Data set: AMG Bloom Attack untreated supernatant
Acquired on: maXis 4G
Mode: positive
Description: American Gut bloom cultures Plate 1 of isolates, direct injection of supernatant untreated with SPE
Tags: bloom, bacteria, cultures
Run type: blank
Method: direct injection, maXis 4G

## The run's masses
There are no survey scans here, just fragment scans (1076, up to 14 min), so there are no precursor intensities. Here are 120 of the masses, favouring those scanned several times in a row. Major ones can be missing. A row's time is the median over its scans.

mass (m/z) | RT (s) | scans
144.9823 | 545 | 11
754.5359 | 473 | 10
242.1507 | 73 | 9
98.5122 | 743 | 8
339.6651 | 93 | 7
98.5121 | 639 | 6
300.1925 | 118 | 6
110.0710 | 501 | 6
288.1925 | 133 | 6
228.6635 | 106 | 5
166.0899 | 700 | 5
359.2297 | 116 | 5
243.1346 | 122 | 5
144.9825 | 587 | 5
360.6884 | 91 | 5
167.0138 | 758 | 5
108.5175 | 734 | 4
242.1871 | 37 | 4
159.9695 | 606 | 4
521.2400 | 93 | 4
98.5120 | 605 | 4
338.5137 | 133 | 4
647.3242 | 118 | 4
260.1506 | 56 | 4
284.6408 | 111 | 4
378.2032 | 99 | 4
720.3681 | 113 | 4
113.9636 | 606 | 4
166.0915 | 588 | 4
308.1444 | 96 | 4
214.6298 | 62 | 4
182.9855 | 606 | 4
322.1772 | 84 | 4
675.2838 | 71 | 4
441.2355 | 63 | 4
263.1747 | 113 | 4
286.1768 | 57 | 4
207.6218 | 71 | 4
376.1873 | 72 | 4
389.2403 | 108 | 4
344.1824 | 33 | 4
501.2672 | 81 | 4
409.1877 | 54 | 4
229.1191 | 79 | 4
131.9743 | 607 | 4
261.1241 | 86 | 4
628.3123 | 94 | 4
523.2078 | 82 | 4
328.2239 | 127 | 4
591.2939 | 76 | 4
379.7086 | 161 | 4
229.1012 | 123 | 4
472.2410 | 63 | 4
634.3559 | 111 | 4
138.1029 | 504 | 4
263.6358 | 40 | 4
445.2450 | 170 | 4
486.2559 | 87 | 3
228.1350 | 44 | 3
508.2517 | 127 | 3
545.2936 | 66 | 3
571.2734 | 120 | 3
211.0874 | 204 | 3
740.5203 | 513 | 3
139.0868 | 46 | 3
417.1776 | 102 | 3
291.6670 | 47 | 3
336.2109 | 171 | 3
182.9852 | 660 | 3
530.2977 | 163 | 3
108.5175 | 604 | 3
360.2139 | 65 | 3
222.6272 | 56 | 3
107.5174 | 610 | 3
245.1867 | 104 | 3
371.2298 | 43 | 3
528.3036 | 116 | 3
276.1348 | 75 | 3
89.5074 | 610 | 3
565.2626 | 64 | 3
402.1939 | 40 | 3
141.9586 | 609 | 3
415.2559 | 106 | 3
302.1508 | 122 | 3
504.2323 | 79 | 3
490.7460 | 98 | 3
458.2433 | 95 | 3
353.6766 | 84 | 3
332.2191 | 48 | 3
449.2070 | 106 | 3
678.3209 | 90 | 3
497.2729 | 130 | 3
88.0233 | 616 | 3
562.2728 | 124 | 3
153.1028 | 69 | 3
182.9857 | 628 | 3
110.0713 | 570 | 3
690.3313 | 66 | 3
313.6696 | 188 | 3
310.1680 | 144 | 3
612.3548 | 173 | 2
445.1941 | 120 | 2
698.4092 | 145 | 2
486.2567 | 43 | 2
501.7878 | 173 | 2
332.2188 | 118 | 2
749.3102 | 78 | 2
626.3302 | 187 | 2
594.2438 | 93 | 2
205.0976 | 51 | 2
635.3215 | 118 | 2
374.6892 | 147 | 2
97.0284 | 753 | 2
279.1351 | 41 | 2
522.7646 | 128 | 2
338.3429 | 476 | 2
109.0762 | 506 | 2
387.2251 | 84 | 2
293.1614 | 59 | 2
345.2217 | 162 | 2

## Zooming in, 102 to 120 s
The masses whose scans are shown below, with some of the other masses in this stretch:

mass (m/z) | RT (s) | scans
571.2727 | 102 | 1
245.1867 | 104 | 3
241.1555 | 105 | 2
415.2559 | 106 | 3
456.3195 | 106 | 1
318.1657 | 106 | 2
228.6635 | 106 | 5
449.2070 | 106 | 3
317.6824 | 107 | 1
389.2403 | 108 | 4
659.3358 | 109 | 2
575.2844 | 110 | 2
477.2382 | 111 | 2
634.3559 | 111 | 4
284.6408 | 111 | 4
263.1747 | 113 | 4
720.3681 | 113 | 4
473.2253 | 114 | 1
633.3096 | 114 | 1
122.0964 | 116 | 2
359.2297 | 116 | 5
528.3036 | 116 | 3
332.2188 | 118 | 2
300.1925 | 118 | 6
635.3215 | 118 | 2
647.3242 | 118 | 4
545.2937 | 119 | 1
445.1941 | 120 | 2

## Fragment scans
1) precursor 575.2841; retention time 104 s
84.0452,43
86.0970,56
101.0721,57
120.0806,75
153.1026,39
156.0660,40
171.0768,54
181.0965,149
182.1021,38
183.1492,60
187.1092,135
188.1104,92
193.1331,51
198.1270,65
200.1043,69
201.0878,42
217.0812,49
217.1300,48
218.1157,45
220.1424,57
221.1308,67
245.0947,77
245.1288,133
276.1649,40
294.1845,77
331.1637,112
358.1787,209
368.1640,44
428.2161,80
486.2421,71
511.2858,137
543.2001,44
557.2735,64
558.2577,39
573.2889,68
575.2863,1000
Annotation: [M+H]+ of C27H38N6O8; a weak lead is NC(=O)CCC(NC(=O)C1CCCN1C(=O)C1CCCN1C(=O)C(N)Cc1ccccc1)C(=O)NC(CO)C(=O)O or something close to it. This scan alone may not settle the call.
Annotated peaks:
  m/z 84.0452 C4H6NO+
  m/z 86.0970 C5H12N+
  m/z 101.0721 C4H9N2O+
  m/z 120.0806 C8H10N+
  m/z 153.1026 C8H13N2O+
  m/z 156.0660 C7H10NO3+
  m/z 171.0768 C7H11N2O3+
  m/z 181.0965 C9H13N2O2+
  m/z 183.1492 C10H19N2O+
  m/z 193.1331 C11H17N2O+
  m/z 198.1270 C14H16N+
  m/z 217.0812 C8H13N2O5+
  m/z 217.1300 C8H17N4O3+
  m/z 245.1288 C14H17N2O2+
  m/z 294.1845 C20H24NO+
  m/z 486.2421 C20H34N6O8+•
  m/z 557.2735 C27H37N6O7+ loss of H2O
  m/z 558.2577 C27H36N5O8+ loss of NH3
  m/z 575.2863 precursor

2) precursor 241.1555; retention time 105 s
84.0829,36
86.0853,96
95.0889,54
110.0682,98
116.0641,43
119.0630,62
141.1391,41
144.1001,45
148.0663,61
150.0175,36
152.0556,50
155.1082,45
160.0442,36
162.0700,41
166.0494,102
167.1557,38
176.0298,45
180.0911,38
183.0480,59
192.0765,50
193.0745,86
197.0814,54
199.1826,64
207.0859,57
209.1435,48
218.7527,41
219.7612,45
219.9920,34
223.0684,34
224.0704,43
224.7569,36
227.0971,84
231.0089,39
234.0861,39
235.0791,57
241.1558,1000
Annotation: Best ion formula, uncertain: C12H21N2O3+. This scan alone may not settle the call.

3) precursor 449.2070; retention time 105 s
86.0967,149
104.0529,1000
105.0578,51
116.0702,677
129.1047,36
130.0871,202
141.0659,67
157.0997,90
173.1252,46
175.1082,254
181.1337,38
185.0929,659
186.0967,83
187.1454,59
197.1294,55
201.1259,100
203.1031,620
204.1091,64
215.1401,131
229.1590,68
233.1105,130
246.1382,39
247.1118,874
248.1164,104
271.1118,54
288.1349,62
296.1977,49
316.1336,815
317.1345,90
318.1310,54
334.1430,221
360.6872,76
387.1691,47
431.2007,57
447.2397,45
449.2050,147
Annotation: [M+H]+ of C18H32N4O7S; probably CSCCC(NC(=O)C(NC(=O)C(N)C(C)O)C(C)O)C(=O)N1CCCC1C(=O)O or a near isomer. Class: Carboxylic acids and derivatives.
Annotated peaks:
  m/z 86.0967 C5H12N+
  m/z 104.0529 C4H10NS+
  m/z 116.0702 C5H10NO2+
  m/z 130.0871 C6H12NO2+
  m/z 141.0659 C6H9N2O2+
  m/z 175.1082 C7H15N2O3+
  m/z 185.0929 C8H13N2O3+
  m/z 187.1454 C9H19N2O2+
  m/z 197.1294 C10H17N2O2+
  m/z 201.1259 C12H15N3+•
  m/z 203.1031 C8H15N2O4+
  m/z 215.1401 C10H19N2O3+
  m/z 229.1590 C16H21O+
  m/z 233.1105 C13H17N2S+
  m/z 247.1118 C10H19N2O3S+
  m/z 271.1118 C12H19N2O3S+ loss of C6H14N2O4
  m/z 288.1349 C15H18N3O3+
  m/z 296.1977 C15H26N3O3+ loss of C3H7NO4S
  m/z 316.1336 C13H22N3O4S+ loss of C5H11NO3
  m/z 318.1310 C12H20N3O7+ loss of C6H13NS
  m/z 334.1430 C13H24N3O5S+ loss of C5H9NO2
  m/z 387.1691 C16H27N4O5S+ loss of C2H6O2
  m/z 449.2050 precursor

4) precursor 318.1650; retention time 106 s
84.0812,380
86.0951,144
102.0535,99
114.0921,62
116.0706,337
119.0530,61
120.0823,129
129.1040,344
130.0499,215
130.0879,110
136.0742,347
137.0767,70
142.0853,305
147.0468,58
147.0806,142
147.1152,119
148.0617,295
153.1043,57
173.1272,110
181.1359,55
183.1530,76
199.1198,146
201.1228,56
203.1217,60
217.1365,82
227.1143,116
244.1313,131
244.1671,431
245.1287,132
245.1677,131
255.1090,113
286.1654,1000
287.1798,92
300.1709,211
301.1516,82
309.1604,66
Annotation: Best ion formula, uncertain: C13H24N3O6+. This scan alone may not settle the call.

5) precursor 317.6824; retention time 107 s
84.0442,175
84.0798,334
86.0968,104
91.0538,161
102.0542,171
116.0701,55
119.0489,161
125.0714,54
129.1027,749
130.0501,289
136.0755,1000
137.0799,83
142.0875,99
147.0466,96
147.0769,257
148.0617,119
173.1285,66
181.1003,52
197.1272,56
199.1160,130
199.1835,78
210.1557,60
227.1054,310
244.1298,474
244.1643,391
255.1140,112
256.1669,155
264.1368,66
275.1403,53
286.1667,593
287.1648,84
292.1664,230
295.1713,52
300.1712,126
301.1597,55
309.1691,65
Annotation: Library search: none. No confident formula. By mass alone: 116.0701 C5H10NO2+, 102.0542 C4H8NO2+, 91.0538 C7H7+, 86.0968 C5H12N+, 84.0798 C5H10N+, 84.0442 C4H6NO+. Commonly read as 91.0538 (benzyl or tropylium), 84.0798 (lysine or pipecolate immonium), 84.0442 (glutamate or glutamine fragment), though other structures fit.

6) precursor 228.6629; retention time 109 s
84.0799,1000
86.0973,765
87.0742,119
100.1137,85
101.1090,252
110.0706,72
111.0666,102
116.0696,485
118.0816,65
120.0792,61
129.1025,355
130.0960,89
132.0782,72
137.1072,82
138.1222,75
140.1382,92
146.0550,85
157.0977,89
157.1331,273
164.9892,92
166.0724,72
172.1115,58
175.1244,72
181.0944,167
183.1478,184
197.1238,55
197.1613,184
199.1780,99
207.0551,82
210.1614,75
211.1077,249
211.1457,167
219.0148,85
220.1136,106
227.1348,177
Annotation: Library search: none. No confident formula.

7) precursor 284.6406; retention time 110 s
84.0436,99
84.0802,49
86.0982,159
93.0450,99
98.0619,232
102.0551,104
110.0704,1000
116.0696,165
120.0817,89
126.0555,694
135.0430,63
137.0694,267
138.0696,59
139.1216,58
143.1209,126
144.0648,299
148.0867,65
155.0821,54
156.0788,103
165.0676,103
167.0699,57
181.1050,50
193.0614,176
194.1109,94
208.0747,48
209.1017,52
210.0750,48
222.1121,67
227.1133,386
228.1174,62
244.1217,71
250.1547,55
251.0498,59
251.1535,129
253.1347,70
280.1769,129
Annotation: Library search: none. No confident formula.

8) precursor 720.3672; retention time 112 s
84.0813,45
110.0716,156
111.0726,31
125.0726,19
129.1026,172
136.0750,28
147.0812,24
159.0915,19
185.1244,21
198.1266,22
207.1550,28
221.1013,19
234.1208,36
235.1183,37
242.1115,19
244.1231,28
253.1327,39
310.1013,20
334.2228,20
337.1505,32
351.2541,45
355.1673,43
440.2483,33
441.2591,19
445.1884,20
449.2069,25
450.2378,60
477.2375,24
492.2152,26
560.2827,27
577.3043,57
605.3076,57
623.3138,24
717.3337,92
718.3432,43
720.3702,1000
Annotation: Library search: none. No confident formula. By mass alone: 159.0915 C10H11N2+, 84.0813 C5H10N+. Commonly read as 84.0813 (lysine or pipecolate immonium), though other structures fit.

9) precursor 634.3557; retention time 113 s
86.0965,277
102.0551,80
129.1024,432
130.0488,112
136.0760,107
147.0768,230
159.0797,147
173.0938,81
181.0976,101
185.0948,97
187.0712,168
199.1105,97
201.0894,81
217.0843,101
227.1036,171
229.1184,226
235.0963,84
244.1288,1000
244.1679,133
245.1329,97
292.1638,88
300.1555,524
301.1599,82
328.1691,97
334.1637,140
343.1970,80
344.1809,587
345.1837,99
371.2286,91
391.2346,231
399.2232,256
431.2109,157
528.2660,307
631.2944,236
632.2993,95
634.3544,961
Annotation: Best ion formula, uncertain: C30H48N7O8+.
Annotated peaks:
  m/z 86.0965 C5H12N+
  m/z 102.0551 C4H8NO2+
  m/z 129.1024 C6H13N2O+
  m/z 136.0760 C8H10NO+
  m/z 147.0768 C5H11N2O3+
  m/z 159.0797 C11H11O+
  m/z 181.0976 C9H13N2O2+
  m/z 187.0712 C7H11N2O4+
  m/z 201.0894 C9H9N6+
  m/z 217.0843 C9H9N6O+
  m/z 235.0963 C13H15O4+
  m/z 244.1288 C10H18N3O4+
  m/z 328.1691 C23H22NO+
  m/z 343.1970 C15H27N4O5+
  m/z 371.2286 C17H31N4O5+
  m/z 399.2232 C18H31N4O6+
  m/z 528.2660 C26H36N6O6+•
  m/z 634.3544 precursor
Candidates for C30H47N7O8 [M+H]+, with the chance of each:
  CC(C)C(NC(=O)C(CCCCN)NC(=O)C(N)Cc1ccc(O)cc1)C(=O)N1CCCC1C(=O)NC(CCC(N)=O)C(=O)O (in silico) (13%)
  not listed (87%)

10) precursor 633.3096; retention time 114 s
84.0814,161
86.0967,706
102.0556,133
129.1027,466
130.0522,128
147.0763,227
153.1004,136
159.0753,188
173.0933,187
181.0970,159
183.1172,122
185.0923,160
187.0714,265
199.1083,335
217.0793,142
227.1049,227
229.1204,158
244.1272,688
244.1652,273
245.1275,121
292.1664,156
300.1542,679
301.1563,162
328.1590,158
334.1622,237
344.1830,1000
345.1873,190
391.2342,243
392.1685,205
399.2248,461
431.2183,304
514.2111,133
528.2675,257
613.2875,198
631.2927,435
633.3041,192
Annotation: Best ion formula, uncertain: C26H45N6O12+.
Annotated peaks:
  m/z 84.0814 C5H10N+
  m/z 86.0967 C5H12N+
  m/z 102.0556 C4H8NO2+
  m/z 129.1027 C6H13N2O+
  m/z 130.0522 C8H6N2+•
  m/z 147.0763 C5H11N2O3+
  m/z 153.1004 C6H11N5+•
  m/z 173.0933 C7H13N2O3+
  m/z 181.0970 C9H13N2O2+
  m/z 183.1172 C14H15+
  m/z 185.0923 C8H13N2O3+
  m/z 187.0714 C7H11N2O4+
  m/z 199.1083 C9H15N2O3+
  m/z 227.1049 C11H11N6+
  m/z 229.1204 C11H13N6+
  m/z 244.1272 C8H16N6O3+•
  m/z 244.1652 C11H22N3O3+
  m/z 292.1664 C15H22N3O3+
  m/z 334.1622 C13H24N3O7+
  m/z 344.1830 C15H26N3O6+
  m/z 431.2183 C23H31N2O6+
  m/z 528.2675 C23H38N5O9+ loss of C3H7NO3
  m/z 633.3041 precursor

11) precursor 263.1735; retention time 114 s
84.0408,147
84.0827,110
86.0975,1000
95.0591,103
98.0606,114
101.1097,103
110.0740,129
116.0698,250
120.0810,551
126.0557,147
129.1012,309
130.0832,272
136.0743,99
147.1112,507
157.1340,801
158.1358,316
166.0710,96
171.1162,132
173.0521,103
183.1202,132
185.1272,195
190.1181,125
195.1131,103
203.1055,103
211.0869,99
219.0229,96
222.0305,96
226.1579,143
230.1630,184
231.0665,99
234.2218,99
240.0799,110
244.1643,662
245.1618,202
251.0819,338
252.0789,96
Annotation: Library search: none. No confident formula. Losses from the precursor: H2O to 245.1618, C6H6 to 185.1272. By mass alone: 157.1340 C8H17N2O+, 126.0557 C6H8NO2+, 116.0698 C5H10NO2+, 98.0606 C5H8NO+, 86.0975 C5H12N+. Commonly read as 86.0975 (leucine or isoleucine immonium), though other structures fit.

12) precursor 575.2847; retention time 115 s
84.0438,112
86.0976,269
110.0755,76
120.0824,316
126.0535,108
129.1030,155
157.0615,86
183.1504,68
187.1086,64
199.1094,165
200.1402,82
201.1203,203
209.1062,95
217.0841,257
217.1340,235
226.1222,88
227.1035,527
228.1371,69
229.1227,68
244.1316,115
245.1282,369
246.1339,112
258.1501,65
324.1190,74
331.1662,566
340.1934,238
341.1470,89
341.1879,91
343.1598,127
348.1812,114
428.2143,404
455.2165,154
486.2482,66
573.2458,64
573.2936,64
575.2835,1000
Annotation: [M+H]+ of C27H38N6O8; a weak lead is NC(=O)CCC(NC(=O)C1CCCN1C(=O)C1CCCN1C(=O)C(N)Cc1ccccc1)C(=O)NC(CO)C(=O)O or something close to it. This scan alone may not settle the call.
Annotated peaks:
  m/z 84.0438 C4H6NO+
  m/z 126.0535 C4H6N4O+•
  m/z 129.1030 C6H13N2O+
  m/z 157.0615 C6H9N2O3+
  m/z 183.1504 C10H19N2O+
  m/z 187.1086 C8H15N2O3+
  m/z 199.1094 C12H13N3+•
  m/z 200.1402 C9H18N3O2+
  m/z 209.1062 C14H13N2+
  m/z 217.0841 C9H9N6O+
  m/z 217.1340 C13H17N2O+
  m/z 226.1222 C15H16NO+
  m/z 229.1227 C15H17O2+
  m/z 245.1282 C14H17N2O2+
  m/z 258.1501 C16H20NO2+
  m/z 324.1190 C14H18N3O6+
  m/z 331.1662 C18H23N2O4+
  m/z 341.1470 C14H21N4O6+
  m/z 341.1879 C20H25N2O3+
  m/z 343.1598 C14H23N4O6+
  m/z 428.2143 C18H30N5O7+ loss of C9H9NO
  m/z 486.2482 C25H34N4O6+•
  m/z 575.2835 precursor

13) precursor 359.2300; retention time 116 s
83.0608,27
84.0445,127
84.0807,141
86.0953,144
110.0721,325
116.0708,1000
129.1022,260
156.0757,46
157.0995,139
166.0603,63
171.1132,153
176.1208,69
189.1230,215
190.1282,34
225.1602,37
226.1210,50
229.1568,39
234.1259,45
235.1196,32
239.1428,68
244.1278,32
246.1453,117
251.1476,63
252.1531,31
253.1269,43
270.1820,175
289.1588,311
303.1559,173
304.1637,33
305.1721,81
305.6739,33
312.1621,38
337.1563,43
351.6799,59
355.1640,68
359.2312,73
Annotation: Likely formula C16H30N4O5 ([M+H]+, ion C16H31N4O5+). This scan alone may not settle the call.
Annotated peaks:
  m/z 84.0445 C4H6NO+
  m/z 84.0807 C5H10N+
  m/z 110.0721 C5H8N3+
  m/z 116.0708 C5H10NO2+
  m/z 129.1022 C6H13N2O+
  m/z 166.0603 C7H8N3O2+
  m/z 171.1132 C8H15N2O2+ loss of C8H16N2O3
  m/z 189.1230 C8H17N2O3+ loss of C8H14N2O2
  m/z 246.1453 C10H20N3O4+ loss of C6H11NO
  m/z 270.1820 C13H24N3O3+ loss of C3H7NO2
  m/z 359.2312 precursor

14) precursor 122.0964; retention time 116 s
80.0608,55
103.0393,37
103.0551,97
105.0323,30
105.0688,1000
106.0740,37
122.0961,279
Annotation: Best ion formula, uncertain: C8H12N+. This scan alone may not settle the call.

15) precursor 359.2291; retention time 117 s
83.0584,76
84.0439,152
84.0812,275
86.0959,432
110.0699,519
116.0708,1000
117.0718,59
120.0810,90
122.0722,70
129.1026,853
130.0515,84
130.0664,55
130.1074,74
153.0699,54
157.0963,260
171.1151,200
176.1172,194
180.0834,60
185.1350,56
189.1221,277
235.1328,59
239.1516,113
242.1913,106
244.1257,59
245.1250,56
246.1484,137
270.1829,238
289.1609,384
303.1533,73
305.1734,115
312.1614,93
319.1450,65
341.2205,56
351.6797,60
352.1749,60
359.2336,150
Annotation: Likely formula C16H30N4O5 ([M+H]+, ion C16H31N4O5+). This scan alone may not settle the call.
Annotated peaks:
  m/z 84.0439 C4H6NO+
  m/z 84.0812 C5H10N+
  m/z 86.0959 C5H12N+
  m/z 116.0708 C5H10NO2+
  m/z 120.0810 C8H10N+
  m/z 122.0722 C6H8N3+
  m/z 129.1026 C6H13N2O+
  m/z 153.0699 C12H9+
  m/z 157.0963 C7H13N2O2+
  m/z 176.1172 C10H14N3+
  m/z 235.1328 C14H19O3+
  m/z 245.1250 C9H17N4O4+ loss of C7H14O
  m/z 246.1484 C15H20NO2+
  m/z 305.1734 C16H23N3O3+•
  m/z 341.2205 C16H29N4O4+ loss of H2O

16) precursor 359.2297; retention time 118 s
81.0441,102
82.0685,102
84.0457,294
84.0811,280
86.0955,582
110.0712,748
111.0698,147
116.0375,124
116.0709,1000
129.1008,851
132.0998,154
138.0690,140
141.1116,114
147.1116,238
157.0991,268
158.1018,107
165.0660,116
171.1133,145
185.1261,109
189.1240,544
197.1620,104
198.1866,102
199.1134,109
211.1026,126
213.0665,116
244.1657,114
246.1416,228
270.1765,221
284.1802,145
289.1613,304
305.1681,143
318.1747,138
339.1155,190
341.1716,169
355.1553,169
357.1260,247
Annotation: Best ion formula, uncertain: C16H31N4O5+.

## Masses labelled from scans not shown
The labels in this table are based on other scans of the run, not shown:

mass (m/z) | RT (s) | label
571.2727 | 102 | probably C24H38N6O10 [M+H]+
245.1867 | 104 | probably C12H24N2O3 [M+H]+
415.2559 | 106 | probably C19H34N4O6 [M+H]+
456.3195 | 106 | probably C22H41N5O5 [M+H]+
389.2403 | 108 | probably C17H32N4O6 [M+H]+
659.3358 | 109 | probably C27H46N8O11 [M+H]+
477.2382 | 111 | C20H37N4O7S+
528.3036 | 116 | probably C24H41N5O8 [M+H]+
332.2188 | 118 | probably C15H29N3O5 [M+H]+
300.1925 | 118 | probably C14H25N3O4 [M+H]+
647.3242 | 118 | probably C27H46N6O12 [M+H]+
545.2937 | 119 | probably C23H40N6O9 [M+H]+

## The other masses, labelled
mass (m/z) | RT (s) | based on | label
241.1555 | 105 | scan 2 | tentatively C12H21N2O3+
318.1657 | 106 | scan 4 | tentatively C13H24N3O6+
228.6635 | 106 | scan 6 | no label
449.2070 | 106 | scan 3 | likely CSCCC(NC(=O)C(NC(=O)C(N)C(C)O)C(C)O)C(=O)N1CCCC1C(=O)O or an isomer, C18H32N4O7S [M+H]+
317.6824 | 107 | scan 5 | no label
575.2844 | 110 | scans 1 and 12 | tentatively NC(=O)CCC(NC(=O)C1CCCN1C(=O)C1CCCN1C(=O)C(N)Cc1ccccc1)C(=O)NC(CO)C(=O)O or an isomer, C27H38N6O8 [M+H]+
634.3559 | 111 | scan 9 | tentatively C30H48N7O8+
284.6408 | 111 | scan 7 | no label
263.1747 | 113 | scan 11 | no label
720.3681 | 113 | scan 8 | no label
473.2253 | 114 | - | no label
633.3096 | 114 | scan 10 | tentatively C26H45N6O12+
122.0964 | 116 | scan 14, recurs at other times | tentatively C8H12N+ (perhaps background, or a peak's tail)
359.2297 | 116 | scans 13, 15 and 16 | probably C16H30N4O5 [M+H]+
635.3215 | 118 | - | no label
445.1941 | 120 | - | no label